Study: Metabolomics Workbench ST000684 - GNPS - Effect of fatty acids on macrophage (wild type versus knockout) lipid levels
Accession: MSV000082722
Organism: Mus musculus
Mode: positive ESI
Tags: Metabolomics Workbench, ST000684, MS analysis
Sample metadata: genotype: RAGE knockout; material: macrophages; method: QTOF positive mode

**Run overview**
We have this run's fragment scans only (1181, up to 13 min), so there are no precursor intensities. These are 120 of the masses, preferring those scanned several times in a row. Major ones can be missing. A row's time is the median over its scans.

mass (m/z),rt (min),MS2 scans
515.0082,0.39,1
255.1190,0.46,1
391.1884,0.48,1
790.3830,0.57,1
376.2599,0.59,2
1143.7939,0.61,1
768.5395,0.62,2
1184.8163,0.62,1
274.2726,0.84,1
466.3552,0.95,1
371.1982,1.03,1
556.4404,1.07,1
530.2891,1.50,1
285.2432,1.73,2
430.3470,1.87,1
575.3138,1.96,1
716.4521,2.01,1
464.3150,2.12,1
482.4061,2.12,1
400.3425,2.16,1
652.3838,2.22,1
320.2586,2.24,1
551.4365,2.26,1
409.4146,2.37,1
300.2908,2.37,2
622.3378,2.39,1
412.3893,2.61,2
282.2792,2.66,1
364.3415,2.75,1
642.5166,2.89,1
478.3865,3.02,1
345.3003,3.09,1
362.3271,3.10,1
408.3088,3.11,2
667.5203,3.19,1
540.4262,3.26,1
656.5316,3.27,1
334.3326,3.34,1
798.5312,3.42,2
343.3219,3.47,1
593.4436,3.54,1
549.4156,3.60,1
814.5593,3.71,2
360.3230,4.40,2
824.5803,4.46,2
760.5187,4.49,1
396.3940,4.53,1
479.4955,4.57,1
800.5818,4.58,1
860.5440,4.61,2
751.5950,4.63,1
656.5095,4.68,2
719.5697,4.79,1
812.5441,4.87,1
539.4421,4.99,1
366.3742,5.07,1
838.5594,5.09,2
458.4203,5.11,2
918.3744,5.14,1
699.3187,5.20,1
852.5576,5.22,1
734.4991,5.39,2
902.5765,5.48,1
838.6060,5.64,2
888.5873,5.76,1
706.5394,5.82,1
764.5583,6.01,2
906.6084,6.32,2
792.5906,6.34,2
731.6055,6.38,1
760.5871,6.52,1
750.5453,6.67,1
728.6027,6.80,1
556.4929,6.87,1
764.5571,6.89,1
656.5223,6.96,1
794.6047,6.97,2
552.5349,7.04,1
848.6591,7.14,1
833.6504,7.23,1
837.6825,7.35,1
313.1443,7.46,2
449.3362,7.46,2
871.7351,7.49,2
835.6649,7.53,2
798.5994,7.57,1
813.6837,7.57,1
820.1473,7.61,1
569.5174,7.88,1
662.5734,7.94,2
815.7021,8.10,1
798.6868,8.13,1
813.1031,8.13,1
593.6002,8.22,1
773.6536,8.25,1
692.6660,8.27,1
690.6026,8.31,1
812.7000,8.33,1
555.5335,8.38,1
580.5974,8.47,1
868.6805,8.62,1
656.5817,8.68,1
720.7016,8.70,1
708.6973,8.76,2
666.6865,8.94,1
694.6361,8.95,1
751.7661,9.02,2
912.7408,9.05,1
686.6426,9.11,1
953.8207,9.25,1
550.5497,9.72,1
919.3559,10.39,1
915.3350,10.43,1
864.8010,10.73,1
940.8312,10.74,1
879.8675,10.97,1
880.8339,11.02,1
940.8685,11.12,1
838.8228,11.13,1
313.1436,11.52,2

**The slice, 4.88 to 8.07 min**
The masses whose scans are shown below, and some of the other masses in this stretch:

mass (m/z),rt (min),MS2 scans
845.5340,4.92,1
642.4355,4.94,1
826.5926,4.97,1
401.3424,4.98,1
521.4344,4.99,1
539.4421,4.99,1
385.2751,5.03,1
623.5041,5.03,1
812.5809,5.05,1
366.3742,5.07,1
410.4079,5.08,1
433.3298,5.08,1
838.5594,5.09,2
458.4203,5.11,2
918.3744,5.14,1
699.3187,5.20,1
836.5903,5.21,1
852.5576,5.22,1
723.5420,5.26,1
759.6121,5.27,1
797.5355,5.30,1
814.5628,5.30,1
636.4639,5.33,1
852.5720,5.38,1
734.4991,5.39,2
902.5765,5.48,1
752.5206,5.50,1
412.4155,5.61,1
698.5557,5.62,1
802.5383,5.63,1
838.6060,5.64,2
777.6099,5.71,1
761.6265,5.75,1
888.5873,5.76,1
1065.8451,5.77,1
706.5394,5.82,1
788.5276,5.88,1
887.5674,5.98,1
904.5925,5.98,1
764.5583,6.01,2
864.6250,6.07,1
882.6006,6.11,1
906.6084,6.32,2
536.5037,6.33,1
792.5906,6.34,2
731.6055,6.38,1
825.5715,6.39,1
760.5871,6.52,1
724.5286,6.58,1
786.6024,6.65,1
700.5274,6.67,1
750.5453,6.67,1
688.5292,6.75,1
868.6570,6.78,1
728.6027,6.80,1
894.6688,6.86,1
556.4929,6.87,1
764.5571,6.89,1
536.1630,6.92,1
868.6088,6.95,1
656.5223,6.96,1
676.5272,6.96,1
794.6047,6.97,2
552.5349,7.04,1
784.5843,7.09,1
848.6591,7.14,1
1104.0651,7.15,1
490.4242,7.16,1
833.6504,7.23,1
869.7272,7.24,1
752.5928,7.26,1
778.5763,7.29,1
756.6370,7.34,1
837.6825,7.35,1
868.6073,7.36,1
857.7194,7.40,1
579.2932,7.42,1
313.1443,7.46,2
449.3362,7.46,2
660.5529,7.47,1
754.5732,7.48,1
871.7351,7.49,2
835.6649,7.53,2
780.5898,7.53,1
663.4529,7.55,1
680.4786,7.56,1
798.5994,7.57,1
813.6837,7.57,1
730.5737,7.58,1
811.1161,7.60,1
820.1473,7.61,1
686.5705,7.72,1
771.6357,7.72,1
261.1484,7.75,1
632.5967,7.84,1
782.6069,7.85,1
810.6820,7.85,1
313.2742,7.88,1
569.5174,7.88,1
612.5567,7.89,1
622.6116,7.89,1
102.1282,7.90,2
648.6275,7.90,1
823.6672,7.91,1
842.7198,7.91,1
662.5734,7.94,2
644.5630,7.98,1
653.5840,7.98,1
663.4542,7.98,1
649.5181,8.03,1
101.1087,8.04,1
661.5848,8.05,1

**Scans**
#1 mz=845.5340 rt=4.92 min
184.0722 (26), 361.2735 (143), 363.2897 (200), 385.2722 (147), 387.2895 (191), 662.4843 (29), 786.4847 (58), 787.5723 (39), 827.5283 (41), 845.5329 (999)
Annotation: Best ion formula, uncertain: C48H78O10P+.
Peaks: 845.5329 C48H78O10P+ precursor; 786.4847 C45H71O9P+•; 387.2895 C25H39O3+; 363.2897 C23H39O3+; 361.2735 C23H37O3+

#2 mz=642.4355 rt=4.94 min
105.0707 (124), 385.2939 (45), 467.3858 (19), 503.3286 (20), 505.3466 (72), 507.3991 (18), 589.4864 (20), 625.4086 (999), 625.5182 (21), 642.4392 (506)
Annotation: Best ion formula, uncertain: C38H60NO7+.
Peaks: 642.4392 C38H60NO7+ precursor; 625.4086 C38H57O7+ loss of NH3; 385.2939 C22H41O5+; 105.0707 C8H9+
Ranked candidates for C38H56O7 [M+NH4]+: CCCCCCCCCCCCCCCC(=O)OCC(O)C1OC(c2ccc(C)cc2)OC2COC(c3ccc(C)cc3)OC21 (in silico) 0.10; not listed 0.90

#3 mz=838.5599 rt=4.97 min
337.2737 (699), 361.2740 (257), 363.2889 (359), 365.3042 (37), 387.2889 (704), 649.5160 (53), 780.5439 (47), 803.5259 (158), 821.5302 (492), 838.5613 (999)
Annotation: The ion is C46H81NO10P+.
Peaks: 838.5613 C46H81NO10P+ precursor; 821.5302 C46H78O10P+ loss of NH3; 803.5259 C46H76O9P+ loss of H2O + NH3; 387.2889 C25H39O3+; 365.3042 C23H41O3+; 363.2889 C23H39O3+; 361.2740 C23H37O3+; 337.2737 C21H37O3+

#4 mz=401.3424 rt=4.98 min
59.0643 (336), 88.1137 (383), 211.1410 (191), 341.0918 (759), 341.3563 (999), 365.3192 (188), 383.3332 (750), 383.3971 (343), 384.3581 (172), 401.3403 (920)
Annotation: Ion C27H45O2+, likely [M+H]+ of C27H44O2; structure open.

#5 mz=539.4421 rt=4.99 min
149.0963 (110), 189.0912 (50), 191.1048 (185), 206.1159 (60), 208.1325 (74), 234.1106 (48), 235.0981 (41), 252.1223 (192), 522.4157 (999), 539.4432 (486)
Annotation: Best ion formula, uncertain: C31H59N2O5+.
Peaks: 539.4432 C31H59N2O5+ precursor; 522.4157 C31H56NO5+ loss of NH3; 252.1223 C13H18NO4+; 208.1325 C12H18NO2+; 189.0912 C12H13O2+; 149.0963 C10H13O+

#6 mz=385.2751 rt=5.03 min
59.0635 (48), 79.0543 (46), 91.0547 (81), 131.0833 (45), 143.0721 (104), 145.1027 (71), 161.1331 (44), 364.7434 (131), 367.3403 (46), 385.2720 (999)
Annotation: The ion is C25H37O3+. Possibly formed in the source.

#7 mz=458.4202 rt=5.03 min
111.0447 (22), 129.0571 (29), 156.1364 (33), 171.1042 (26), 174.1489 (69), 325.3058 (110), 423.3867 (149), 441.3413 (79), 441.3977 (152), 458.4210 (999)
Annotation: Best ion formula, uncertain: C27H56NO4+. A better scan would help confirm this.

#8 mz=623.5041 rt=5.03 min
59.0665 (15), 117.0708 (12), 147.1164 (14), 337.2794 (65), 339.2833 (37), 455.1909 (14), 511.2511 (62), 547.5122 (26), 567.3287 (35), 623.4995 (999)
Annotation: Fragments with one fitting formula: 147.1164 C11H15+, 117.0708 C9H9+.

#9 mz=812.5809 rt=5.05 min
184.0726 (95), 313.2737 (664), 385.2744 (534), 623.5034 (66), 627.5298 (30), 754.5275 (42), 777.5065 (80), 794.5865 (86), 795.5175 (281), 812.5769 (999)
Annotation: Best ion formula, uncertain: C45H83NO9P+.
Peaks: 812.5769 C45H83NO9P+ precursor; 623.5034 C34H72O7P+; 385.2744 C25H37O3+; 313.2737 C19H37O3+; 184.0726 C5H15NO4P+

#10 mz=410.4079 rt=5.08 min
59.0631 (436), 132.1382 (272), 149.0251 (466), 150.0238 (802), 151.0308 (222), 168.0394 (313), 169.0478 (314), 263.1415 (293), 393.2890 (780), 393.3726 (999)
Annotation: Fragments with one fitting formula: 168.0394 C6H6N3O3+, 132.1382 C7H18NO+.

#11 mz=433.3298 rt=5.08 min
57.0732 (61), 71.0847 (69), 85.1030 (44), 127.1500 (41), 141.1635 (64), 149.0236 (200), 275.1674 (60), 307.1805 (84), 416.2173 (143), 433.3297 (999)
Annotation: The ion is C27H45O4+. A better scan would help confirm this.

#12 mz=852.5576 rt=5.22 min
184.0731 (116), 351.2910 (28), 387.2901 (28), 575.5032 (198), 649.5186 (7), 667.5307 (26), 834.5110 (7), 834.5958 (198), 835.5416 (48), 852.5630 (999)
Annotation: The ion is C43H83NO13P+. Class: Glycerophospholipids.
Peaks: 852.5630 C43H83NO13P+ precursor; 575.5032 C37H67O4+; 387.2901 C25H39O3+; 351.2910 C22H39O3+; 184.0731 C5H15NO4P+

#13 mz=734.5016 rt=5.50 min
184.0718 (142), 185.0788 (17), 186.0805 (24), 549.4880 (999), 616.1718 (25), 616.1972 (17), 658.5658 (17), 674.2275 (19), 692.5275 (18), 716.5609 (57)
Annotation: C38H72NO10P, [M+H]+: PS 32:1 or an isomer (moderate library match).
Peaks: 549.4880 C35H65O4+

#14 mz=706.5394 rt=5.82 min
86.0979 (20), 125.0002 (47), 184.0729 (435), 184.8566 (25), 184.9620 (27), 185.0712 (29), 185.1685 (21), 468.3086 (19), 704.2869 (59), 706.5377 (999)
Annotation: PC 30:0, C38H76NO8P, [M+H]+; phosphatidylcholine by its class-specific fragments.
Peaks: 706.5377 C38H77NO8P+ precursor; 468.3086 C22H47NO7P+; 184.0729 C5H15NO4P+; 125.0002 C2H6O4P+

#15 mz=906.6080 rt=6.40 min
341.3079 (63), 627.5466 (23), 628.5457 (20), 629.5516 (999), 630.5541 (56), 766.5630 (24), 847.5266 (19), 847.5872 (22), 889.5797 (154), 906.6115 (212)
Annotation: Level 3: PI 38:3 | C47H85O13P | [M+NH4]+.
Peaks: 906.6115 C47H89NO13P+ precursor; 889.5797 C47H86O13P+ loss of NH3; 629.5516 C41H73O4+

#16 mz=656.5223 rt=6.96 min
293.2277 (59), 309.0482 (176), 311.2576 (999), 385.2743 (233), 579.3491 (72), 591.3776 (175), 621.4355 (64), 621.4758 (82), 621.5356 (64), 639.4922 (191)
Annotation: Ion C41H70NO5+, likely [M+NH4]+ of C41H66O5; structure open. Class: Glycerolipids. A better scan would help confirm this.
Peaks: 385.2743 C25H37O3+; 311.2576 C19H35O3+; 293.2277 C22H29+

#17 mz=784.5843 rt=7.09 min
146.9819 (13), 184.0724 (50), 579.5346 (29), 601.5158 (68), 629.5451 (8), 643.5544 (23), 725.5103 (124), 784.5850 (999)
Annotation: Best ion formula, uncertain: C42H84NNaO8P+. Class: Glycerophospholipids.
Peaks: 784.5850 C42H84NNaO8P+ precursor; 725.5103 C39H75NaO8P+ loss of C3H9N; 146.9819 C2H5NaO4P+

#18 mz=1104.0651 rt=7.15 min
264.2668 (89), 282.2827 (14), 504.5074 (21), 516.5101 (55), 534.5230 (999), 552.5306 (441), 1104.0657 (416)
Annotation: Best ion formula, uncertain: C70H139N2O6+. Some main peaks are unassigned, so the spectrum may be mixed.

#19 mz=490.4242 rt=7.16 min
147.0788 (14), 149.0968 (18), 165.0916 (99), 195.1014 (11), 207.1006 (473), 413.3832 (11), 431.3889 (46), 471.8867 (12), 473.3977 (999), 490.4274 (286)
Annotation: [M+NH4]+ of C31H52O3; probably alpha-TOCHOPHERYL ACETATE, CC(=O)Oc1c(C)c(C)c2c(c1C)CCC(C)(CCCC(C)CCCC(C)CCCC(C)C)O2 or a near isomer.
Peaks: 490.4274 C31H56NO3+ precursor; 473.3977 C31H53O3+ loss of NH3; 431.3889 C29H51O2+ loss of C2H5NO; 207.1006 C12H15O3+; 165.0916 C10H13O2+

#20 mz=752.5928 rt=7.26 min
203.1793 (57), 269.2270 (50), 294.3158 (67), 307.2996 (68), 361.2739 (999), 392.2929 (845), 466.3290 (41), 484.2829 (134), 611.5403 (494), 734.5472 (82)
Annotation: Tentative formulas, best first: C44H83NO6P+ 0.31.

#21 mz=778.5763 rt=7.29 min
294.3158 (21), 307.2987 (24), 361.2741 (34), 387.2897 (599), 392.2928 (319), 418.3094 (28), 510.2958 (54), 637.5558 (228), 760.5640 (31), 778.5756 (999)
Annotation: Tentatively the lipid PE O-40:6 (C45H80NO7P, [M+H]+).
Peaks: 778.5756 C45H81NO7P+ precursor; 760.5640 C45H79NO6P+ loss of H2O; 637.5558 C43H73O3+; 510.2958 C27H45NO6P+; 387.2897 C25H39O3+; 361.2741 C23H37O3+; 307.2987 C21H39O+

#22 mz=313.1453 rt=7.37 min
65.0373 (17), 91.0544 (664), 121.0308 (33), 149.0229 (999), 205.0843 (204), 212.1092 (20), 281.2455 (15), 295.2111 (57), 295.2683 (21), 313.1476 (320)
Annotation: [M+H]+ of C19H20O4; probably Benzyl butyl phthalate, CCCCOC(=O)c1ccccc1C(=O)OCc1ccccc1 or a near isomer. Class: Benzene and substituted derivatives.
Peaks: 149.0229 C8H5O3+; 91.0544 C7H7+

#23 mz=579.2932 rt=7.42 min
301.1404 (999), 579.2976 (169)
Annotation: The ion is C32H44NaO8+. A better scan would help confirm this.
Peaks: 579.2976 C32H44NaO8+ precursor; 301.1404 C16H22NaO4+

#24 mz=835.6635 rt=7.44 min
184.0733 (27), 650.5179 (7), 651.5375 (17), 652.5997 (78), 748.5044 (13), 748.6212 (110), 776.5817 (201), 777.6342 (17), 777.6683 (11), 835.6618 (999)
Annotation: Best ion formula, uncertain: C47H93N2NaO6P+.

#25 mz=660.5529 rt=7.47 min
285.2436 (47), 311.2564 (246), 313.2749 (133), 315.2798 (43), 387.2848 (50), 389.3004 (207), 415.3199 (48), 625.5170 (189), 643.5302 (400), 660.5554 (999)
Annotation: Ion C41H74NO5+, likely [M+NH4]+ of C41H70O5; structure open. Class: Glycerolipids.
Peaks: 660.5554 C41H74NO5+ precursor; 643.5302 C41H71O5+ loss of NH3; 625.5170 C41H69O4+ loss of H2O + NH3; 415.3199 C27H43O3+; 313.2749 C19H37O3+; 311.2564 C19H35O3+; 285.2436 C17H33O3+

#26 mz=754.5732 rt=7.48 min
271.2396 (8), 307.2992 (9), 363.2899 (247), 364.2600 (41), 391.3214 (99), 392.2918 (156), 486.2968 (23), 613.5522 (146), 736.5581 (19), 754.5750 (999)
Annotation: Tentatively the lipid PE O-38:4 (C43H80NO7P, [M+H]+).
Peaks: 754.5750 C43H81NO7P+ precursor; 613.5522 C41H73O3+; 486.2968 C25H45NO6P+; 392.2918 C20H43NO4P+; 391.3214 C25H43O3+; 364.2600 C18H39NO4P+; 363.2899 C23H39O3+

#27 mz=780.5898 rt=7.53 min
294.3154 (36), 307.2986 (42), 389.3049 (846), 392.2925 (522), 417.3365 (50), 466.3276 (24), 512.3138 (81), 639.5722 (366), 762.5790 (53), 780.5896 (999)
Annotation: Tentatively the lipid PE O-40:5 (C45H82NO7P, [M+H]+).
Peaks: 780.5896 C45H83NO7P+ precursor; 762.5790 C45H81NO6P+ loss of H2O; 639.5722 C43H75O3+; 512.3138 C27H47NO6P+; 417.3365 C27H45O3+; 389.3049 C25H41O3+; 307.2986 C21H39O+; 294.3154 C20H40N+

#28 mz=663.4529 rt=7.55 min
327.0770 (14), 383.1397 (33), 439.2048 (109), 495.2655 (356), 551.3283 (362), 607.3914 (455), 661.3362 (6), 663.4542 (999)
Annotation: Tris(2,4-di-tert-butylphenyl)phosphate, C42H63O4P, [M+H]+, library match (level 2). SMILES CC(C)(C)c1ccc(OP(=O)(Oc2ccc(C(C)(C)C)cc2C(C)(C)C)Oc2ccc(C(C)(C)C)cc2C(C)(C)C)c(C(C)(C)C)c1.
Peaks: 663.4542 C42H64O4P+ precursor; 607.3914 C38H56O4P+ loss of C4H8; 551.3283 C34H48O4P+; 495.2655 C30H40O4P+; 439.2048 C26H32O4P+; 383.1397 C22H24O4P+

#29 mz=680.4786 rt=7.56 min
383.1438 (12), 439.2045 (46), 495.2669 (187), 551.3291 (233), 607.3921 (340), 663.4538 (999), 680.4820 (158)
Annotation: Comes out with scan 28, and the two masses fit one molecule, C42H63O4P, as [M+H]+ there and [M+NH4]+ here. [M+NH4]+ of C42H63O4P; probably Tris(2,4-di-tert-butylphenyl)phosphate, CC(C)(C)c1ccc(OP(=O)(Oc2ccc(C(C)(C)C)cc2C(C)(C)C)Oc2ccc(C(C)(C)C)cc2C(C)(C)C)c(C(C)(C)C)c1 or a near isomer. Class: Organic phosphoric acids and derivatives.
Peaks: 680.4820 C42H67NO4P+ precursor; 663.4538 C42H64O4P+ loss of NH3; 607.3921 C38H56O4P+ loss of C4H11N; 551.3291 C34H48O4P+; 495.2669 C30H40O4P+; 439.2045 C26H32O4P+
Ranked candidates for C42H63O4P [M+NH4]+: Tris(2,4-di-tert-butylphenyl)phosphate, CC(C)(C)c1ccc(OP(=O)(Oc2ccc(C(C)(C)C)cc2C(C)(C)C)Oc2ccc(C(C)(C)C)cc2C(C)(C)C)c(C(C)(C)C)c1 0.42; tris(3,5-ditert-butylphenyl) phosphate, CC(C)(C)c1cc(OP(=O)(Oc2cc(C(C)(C)C)cc(C(C)(C)C)c2)Oc2cc(C(C)(C)C)cc(C(C)(C)C)c2)cc(C(C)(C)C)c1 0.04; not listed 0.54

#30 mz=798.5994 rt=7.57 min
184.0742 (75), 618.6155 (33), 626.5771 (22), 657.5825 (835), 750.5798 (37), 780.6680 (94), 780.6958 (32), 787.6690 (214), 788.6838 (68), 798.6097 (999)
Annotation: Best ion formula, uncertain: C45H85NO8P+.
Peaks: 798.6097 C45H85NO8P+ precursor; 750.5798 C44H81NO6P+ loss of CH4O2; 657.5825 C43H77O4+; 184.0742 C5H15NO4P+

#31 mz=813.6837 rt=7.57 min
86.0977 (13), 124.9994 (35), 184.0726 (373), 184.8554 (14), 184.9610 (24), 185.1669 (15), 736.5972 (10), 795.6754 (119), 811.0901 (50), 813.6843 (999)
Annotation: Lipid: SM 42:2;O2 (C47H93N2O6P, [M+H]+).
Peaks: 813.6843 C47H94N2O6P+ precursor; 795.6754 C47H92N2O5P+ loss of H2O; 184.0726 C5H15NO4P+; 124.9994 C2H6O4P+

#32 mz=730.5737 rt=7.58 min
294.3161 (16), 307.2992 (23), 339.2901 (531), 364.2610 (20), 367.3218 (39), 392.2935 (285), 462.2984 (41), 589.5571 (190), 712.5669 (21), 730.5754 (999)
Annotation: Tentatively the lipid PE O-36:2 (C41H80NO7P, [M+H]+).
Peaks: 730.5754 C41H81NO7P+ precursor; 589.5571 C39H73O3+; 462.2984 C23H45NO6P+; 367.3218 C23H43O3+; 339.2901 C21H39O3+; 307.2992 C21H39O+

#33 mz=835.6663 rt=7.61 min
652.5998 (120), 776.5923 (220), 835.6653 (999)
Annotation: Appears at about the same time as scan 31, and together they fit one molecule, C47H93N2O6P, as [M+H]+ there and [M+Na]+ here. That would make the ion C47H93N2NaO6P+.
Peaks: 835.6653 C47H93N2NaO6P+ precursor; 776.5923 C44H84NNaO6P+ loss of C3H9N

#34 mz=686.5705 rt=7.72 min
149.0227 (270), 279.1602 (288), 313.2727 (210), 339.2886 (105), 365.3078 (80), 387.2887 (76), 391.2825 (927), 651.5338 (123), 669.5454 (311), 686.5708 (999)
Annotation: Best ion formula, uncertain: C43H76NO5+.
Peaks: 686.5708 C43H76NO5+ precursor; 669.5454 C43H73O5+ loss of NH3; 651.5338 C43H71O4+ loss of H2O + NH3; 391.2825 C24H39O4+; 387.2887 C25H39O3+; 339.2886 C21H39O3+; 313.2727 C19H37O3+; 279.1602 C16H23O4+; 149.0227 C8H5O3+

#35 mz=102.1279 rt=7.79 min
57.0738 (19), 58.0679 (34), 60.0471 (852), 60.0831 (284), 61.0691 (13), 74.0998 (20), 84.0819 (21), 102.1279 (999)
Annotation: Best ion formula, uncertain: C6H16N+.

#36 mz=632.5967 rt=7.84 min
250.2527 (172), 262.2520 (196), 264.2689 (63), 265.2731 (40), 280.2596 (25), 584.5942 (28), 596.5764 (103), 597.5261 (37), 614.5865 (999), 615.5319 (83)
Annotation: Ion C41H78NO3+, likely [M+H]+ of C41H77NO3; structure open.
Peaks: 614.5865 C41H76NO2+ loss of H2O; 596.5764 C41H74NO+ loss of 2 H2O; 264.2689 C18H34N+; 262.2520 C18H32N+; 250.2527 C17H32N+

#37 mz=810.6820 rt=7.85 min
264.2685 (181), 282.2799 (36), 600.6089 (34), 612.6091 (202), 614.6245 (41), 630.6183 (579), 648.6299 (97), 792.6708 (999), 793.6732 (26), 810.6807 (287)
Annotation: Tentatively the lipid HexCer 42:2;O2 (C48H91NO8, [M+H]+).
Peaks: 810.6807 C48H92NO8+ precursor; 792.6708 C48H90NO7+ loss of H2O; 648.6299 C42H82NO3+; 630.6183 C42H80NO2+; 614.6245 C42H80NO+; 612.6091 C42H78NO+; 264.2685 C18H34N+

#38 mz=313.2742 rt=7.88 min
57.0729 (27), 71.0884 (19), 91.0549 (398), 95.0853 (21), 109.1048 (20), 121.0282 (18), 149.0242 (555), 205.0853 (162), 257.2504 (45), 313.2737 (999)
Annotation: The ion is C19H37O3+. Possibly formed in the source.

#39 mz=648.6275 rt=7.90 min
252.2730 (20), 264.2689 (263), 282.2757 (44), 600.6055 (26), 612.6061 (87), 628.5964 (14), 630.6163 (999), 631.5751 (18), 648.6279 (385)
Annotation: Tentatively the lipid Cer 42:2;O2 (C42H81NO3, [M+H]+).
Peaks: 648.6279 C42H82NO3+ precursor; 630.6163 C42H80NO2+ loss of H2O; 612.6061 C42H78NO+ loss of 2 H2O; 264.2689 C18H34N+

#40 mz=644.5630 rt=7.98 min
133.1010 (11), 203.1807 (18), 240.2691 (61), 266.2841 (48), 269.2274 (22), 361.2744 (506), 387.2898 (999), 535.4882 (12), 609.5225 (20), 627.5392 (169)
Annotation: Best ion formula, uncertain: C41H74NO4+.
Peaks: 387.2898 C25H39O3+; 361.2744 C23H37O3+; 266.2841 C18H36N+; 240.2691 C16H34N+

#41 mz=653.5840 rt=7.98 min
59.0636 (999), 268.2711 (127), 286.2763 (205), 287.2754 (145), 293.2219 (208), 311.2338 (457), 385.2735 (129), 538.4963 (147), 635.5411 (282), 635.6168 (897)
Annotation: The ion is C42H78NaO3+. This ion alone may not settle the call.

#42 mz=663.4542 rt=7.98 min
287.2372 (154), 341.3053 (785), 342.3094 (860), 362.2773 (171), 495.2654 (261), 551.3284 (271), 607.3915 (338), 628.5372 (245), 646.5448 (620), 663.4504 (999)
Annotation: Best ion formula, uncertain: C42H64O4P+.

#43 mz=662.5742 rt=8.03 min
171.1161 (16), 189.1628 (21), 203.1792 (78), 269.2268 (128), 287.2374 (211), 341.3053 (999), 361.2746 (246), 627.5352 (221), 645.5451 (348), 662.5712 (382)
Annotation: Lipid: DG 18:0_20:4 (C41H72O5, [M+NH4]+).
Peaks: 662.5712 C41H76NO5+ precursor; 645.5451 C41H73O5+ loss of NH3; 627.5352 C41H71O4+ loss of H2O + NH3; 361.2746 C23H37O3+; 341.3053 C21H41O3+; 287.2374 C20H31O+; 269.2268 C20H29+; 203.1792 C15H23+

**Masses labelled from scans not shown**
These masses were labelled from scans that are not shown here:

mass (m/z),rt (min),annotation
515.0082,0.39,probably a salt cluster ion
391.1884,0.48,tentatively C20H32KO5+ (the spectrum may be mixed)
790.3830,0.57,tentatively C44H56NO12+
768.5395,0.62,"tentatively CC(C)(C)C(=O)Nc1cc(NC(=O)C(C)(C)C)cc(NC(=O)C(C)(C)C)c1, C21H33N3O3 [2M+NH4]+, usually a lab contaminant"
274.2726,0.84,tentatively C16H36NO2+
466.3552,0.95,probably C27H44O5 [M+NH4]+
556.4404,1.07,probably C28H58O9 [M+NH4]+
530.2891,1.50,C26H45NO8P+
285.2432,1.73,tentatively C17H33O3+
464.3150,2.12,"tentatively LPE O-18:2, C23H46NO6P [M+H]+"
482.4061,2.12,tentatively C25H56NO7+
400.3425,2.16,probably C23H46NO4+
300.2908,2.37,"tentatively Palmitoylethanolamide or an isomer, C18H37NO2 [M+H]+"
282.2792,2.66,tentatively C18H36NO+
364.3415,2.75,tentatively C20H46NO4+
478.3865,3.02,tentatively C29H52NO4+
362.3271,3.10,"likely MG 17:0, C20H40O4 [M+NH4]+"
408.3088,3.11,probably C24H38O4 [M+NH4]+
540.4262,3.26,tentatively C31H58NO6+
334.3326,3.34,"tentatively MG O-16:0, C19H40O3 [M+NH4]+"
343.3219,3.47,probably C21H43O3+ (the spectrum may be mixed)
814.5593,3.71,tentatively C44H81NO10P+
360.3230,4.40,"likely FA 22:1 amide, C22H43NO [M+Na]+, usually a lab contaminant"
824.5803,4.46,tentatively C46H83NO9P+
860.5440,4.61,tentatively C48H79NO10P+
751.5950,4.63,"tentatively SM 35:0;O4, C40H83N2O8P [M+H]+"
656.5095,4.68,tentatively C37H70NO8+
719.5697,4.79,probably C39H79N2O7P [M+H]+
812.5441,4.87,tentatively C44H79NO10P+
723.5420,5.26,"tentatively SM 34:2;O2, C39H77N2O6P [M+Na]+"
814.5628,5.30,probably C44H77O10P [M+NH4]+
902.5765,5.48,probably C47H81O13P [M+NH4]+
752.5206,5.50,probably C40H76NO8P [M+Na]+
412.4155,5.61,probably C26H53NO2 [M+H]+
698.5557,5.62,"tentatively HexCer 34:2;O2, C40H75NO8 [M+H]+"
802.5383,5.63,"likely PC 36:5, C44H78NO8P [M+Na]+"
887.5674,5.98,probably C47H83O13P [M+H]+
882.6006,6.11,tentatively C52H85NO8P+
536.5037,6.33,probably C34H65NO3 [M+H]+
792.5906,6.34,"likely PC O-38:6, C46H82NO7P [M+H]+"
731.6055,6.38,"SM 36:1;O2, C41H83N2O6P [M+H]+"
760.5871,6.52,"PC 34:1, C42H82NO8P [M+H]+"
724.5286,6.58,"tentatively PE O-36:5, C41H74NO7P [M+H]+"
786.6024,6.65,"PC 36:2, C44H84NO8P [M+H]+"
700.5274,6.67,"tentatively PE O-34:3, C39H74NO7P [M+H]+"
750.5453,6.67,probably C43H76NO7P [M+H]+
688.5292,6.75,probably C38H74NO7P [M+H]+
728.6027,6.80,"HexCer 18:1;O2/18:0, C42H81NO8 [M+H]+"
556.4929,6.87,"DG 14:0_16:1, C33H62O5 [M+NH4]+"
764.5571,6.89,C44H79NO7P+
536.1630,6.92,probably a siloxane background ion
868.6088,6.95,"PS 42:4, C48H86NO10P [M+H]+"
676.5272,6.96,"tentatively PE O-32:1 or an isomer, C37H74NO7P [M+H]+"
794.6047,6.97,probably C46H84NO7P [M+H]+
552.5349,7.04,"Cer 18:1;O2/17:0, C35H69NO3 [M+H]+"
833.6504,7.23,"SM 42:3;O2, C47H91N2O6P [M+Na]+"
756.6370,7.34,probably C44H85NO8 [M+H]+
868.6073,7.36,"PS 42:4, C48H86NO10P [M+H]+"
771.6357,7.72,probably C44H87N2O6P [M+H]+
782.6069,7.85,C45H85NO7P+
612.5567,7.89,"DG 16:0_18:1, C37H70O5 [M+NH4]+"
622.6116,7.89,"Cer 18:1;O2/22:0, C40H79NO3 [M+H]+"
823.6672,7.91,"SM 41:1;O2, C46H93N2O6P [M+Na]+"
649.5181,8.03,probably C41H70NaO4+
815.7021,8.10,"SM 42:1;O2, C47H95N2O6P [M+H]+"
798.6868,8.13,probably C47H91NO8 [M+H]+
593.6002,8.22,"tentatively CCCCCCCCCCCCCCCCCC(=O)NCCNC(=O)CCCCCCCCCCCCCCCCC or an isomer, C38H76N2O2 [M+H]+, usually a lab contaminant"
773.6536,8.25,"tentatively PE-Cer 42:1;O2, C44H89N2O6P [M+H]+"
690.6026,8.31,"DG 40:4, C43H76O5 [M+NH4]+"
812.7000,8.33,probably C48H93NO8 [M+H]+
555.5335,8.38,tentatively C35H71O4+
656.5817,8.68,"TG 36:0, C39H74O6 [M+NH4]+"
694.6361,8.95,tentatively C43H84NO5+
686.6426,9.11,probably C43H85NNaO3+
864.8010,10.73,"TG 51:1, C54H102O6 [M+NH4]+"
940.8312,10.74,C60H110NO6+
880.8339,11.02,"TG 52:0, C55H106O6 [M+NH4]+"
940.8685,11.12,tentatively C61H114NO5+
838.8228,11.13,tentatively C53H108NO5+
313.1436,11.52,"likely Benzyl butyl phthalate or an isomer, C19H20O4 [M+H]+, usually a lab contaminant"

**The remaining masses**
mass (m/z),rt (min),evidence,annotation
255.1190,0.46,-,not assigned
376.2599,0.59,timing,"probably [M+H]+ of the molecule that gives 768.5395 (C21H33N3O3), usually a lab contaminant"
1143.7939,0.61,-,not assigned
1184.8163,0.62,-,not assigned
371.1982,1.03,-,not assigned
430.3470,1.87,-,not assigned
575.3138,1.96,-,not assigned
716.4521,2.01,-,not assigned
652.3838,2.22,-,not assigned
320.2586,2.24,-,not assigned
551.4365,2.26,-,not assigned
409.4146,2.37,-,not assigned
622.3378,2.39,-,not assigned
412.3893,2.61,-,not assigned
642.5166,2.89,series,"likely an ethoxylated polymer, in a series with steps of C2H4O"
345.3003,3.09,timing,probably [M+H]+ of the molecule that gives 362.3271 (likely MG 17:0)
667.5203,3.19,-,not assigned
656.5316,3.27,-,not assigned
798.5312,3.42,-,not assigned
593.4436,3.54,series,"likely an ethoxylated polymer, in a series with steps of C2H4O"
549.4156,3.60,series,"likely an ethoxylated polymer, in a series with steps of C2H4O"
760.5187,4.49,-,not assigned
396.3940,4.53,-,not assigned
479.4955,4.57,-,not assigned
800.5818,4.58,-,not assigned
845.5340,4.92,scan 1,tentatively C48H78O10P+
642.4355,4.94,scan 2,tentatively C38H60NO7+
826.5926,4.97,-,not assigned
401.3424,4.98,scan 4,probably C27H44O2 [M+H]+
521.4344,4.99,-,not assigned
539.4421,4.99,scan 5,tentatively C31H59N2O5+
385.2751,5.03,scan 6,probably C25H37O3+
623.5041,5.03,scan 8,not assigned
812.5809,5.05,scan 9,tentatively C45H83NO9P+
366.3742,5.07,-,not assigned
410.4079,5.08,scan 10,not assigned
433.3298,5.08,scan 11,probably C27H45O4+
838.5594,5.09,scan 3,C46H81NO10P+
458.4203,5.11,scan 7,tentatively C27H56NO4+
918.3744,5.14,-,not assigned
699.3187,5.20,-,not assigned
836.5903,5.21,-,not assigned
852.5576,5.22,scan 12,C43H83NO13P+
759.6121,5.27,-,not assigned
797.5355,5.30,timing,probably [M+H]+ of the molecule that gives 814.5628 (C44H77O10P)
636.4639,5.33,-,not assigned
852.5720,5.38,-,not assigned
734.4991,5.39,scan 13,"tentatively PS 32:1 or an isomer, C38H72NO10P [M+H]+"
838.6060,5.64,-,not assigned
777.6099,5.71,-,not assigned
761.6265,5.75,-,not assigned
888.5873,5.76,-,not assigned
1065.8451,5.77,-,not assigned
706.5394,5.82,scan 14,"PC 30:0, C38H76NO8P [M+H]+"
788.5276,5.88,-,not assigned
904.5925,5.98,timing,probably [M+NH4]+ of the molecule that gives 887.5674 (C47H83O13P)
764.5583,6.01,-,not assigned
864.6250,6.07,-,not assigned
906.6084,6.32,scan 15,"PI 38:3, C47H85O13P [M+NH4]+"
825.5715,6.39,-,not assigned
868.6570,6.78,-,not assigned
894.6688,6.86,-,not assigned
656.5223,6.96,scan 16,probably C41H66O5 [M+NH4]+
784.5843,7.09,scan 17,tentatively C42H84NNaO8P+
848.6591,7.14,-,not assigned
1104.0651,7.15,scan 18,tentatively C70H139N2O6+ (the spectrum may be mixed)
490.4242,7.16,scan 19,"likely alpha-TOCHOPHERYL ACETATE or an isomer, C31H52O3 [M+NH4]+"
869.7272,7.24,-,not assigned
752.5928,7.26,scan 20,not assigned
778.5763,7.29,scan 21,"tentatively PE O-40:6, C45H80NO7P [M+H]+"
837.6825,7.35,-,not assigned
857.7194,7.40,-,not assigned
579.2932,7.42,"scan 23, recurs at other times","probably C32H44NaO8+ (perhaps background, or a peak's tail)"
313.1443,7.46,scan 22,"likely Benzyl butyl phthalate or an isomer, C19H20O4 [M+H]+, usually a lab contaminant"
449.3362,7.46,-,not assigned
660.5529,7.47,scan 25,probably C41H70O5 [M+NH4]+
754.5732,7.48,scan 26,"tentatively PE O-38:4, C43H80NO7P [M+H]+"
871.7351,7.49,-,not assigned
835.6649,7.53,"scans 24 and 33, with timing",probably [M+Na]+ of the molecule that gives 813.6837 (SM 42:2;O2)
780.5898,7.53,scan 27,"tentatively PE O-40:5, C45H82NO7P [M+H]+"
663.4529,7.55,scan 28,"putatively Tris(2,4-di-tert-butylphenyl)phosphate, C42H63O4P [M+H]+, usually a lab contaminant"
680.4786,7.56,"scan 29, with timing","probably [M+NH4]+ of the molecule that gives 663.4529 (putatively Tris(2,4-di-tert-butylphenyl)phosphate), usually a lab contaminant"
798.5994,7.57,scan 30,tentatively C45H85NO8P+
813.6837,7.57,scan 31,"SM 42:2;O2, C47H93N2O6P [M+H]+"
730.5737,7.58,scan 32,"tentatively PE O-36:2, C41H80NO7P [M+H]+"
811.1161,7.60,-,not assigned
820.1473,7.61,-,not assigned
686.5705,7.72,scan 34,tentatively C43H76NO5+
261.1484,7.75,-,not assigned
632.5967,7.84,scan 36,probably C41H77NO3 [M+H]+
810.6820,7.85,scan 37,"tentatively HexCer 42:2;O2, C48H91NO8 [M+H]+"
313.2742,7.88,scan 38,probably C19H37O3+
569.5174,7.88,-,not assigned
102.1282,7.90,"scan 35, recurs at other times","tentatively C6H16N+ (perhaps background, or a peak's tail)"
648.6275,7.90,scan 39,"tentatively Cer 42:2;O2, C42H81NO3 [M+H]+"
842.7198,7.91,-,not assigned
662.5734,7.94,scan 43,"DG 18:0_20:4, C41H72O5 [M+NH4]+"
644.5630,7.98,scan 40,tentatively C41H74NO4+
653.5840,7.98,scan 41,probably C42H78NaO3+
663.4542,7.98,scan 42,tentatively C42H64O4P+
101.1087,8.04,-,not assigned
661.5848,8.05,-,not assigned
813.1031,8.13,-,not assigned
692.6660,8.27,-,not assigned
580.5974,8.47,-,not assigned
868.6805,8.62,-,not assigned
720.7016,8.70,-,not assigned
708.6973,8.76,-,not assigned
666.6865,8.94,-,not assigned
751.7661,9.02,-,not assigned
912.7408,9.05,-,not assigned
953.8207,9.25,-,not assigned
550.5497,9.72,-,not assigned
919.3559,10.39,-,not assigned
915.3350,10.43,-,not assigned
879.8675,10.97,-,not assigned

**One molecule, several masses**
- At 0.62 min, 2 masses probably come from one molecule, tentatively CC(C)(C)C(=O)Nc1cc(NC(=O)C(C)(C)C)cc(NC(=O)C(C)(C)C)c1 (C21H33N3O3), usually a lab contaminant: 768.5395 [2M+NH4]+ and 376.2599 [M+H]+.
- At 3.10 min, 2 masses probably come from one molecule, likely MG 17:0 (C20H40O4): 362.3271 [M+NH4]+ and 345.3003 [M+H]+.
- At 5.30 min, 2 masses probably come from one molecule, C44H77O10P: 814.5628 [M+NH4]+ and 797.5355 [M+H]+.
- At 5.98 min, 2 masses probably come from one molecule, C47H83O13P: 887.5674 [M+H]+ and 904.5925 [M+NH4]+.
- At 7.55 min, 2 masses probably come from one molecule, putatively Tris(2,4-di-tert-butylphenyl)phosphate (C42H63O4P), usually a lab contaminant: 663.4529 [M+H]+ and 680.4786 [M+NH4]+.
- At 7.57 min, 2 masses probably come from one molecule, SM 42:2;O2 (C47H93N2O6P): 813.6837 [M+H]+ and 835.6649 [M+Na]+.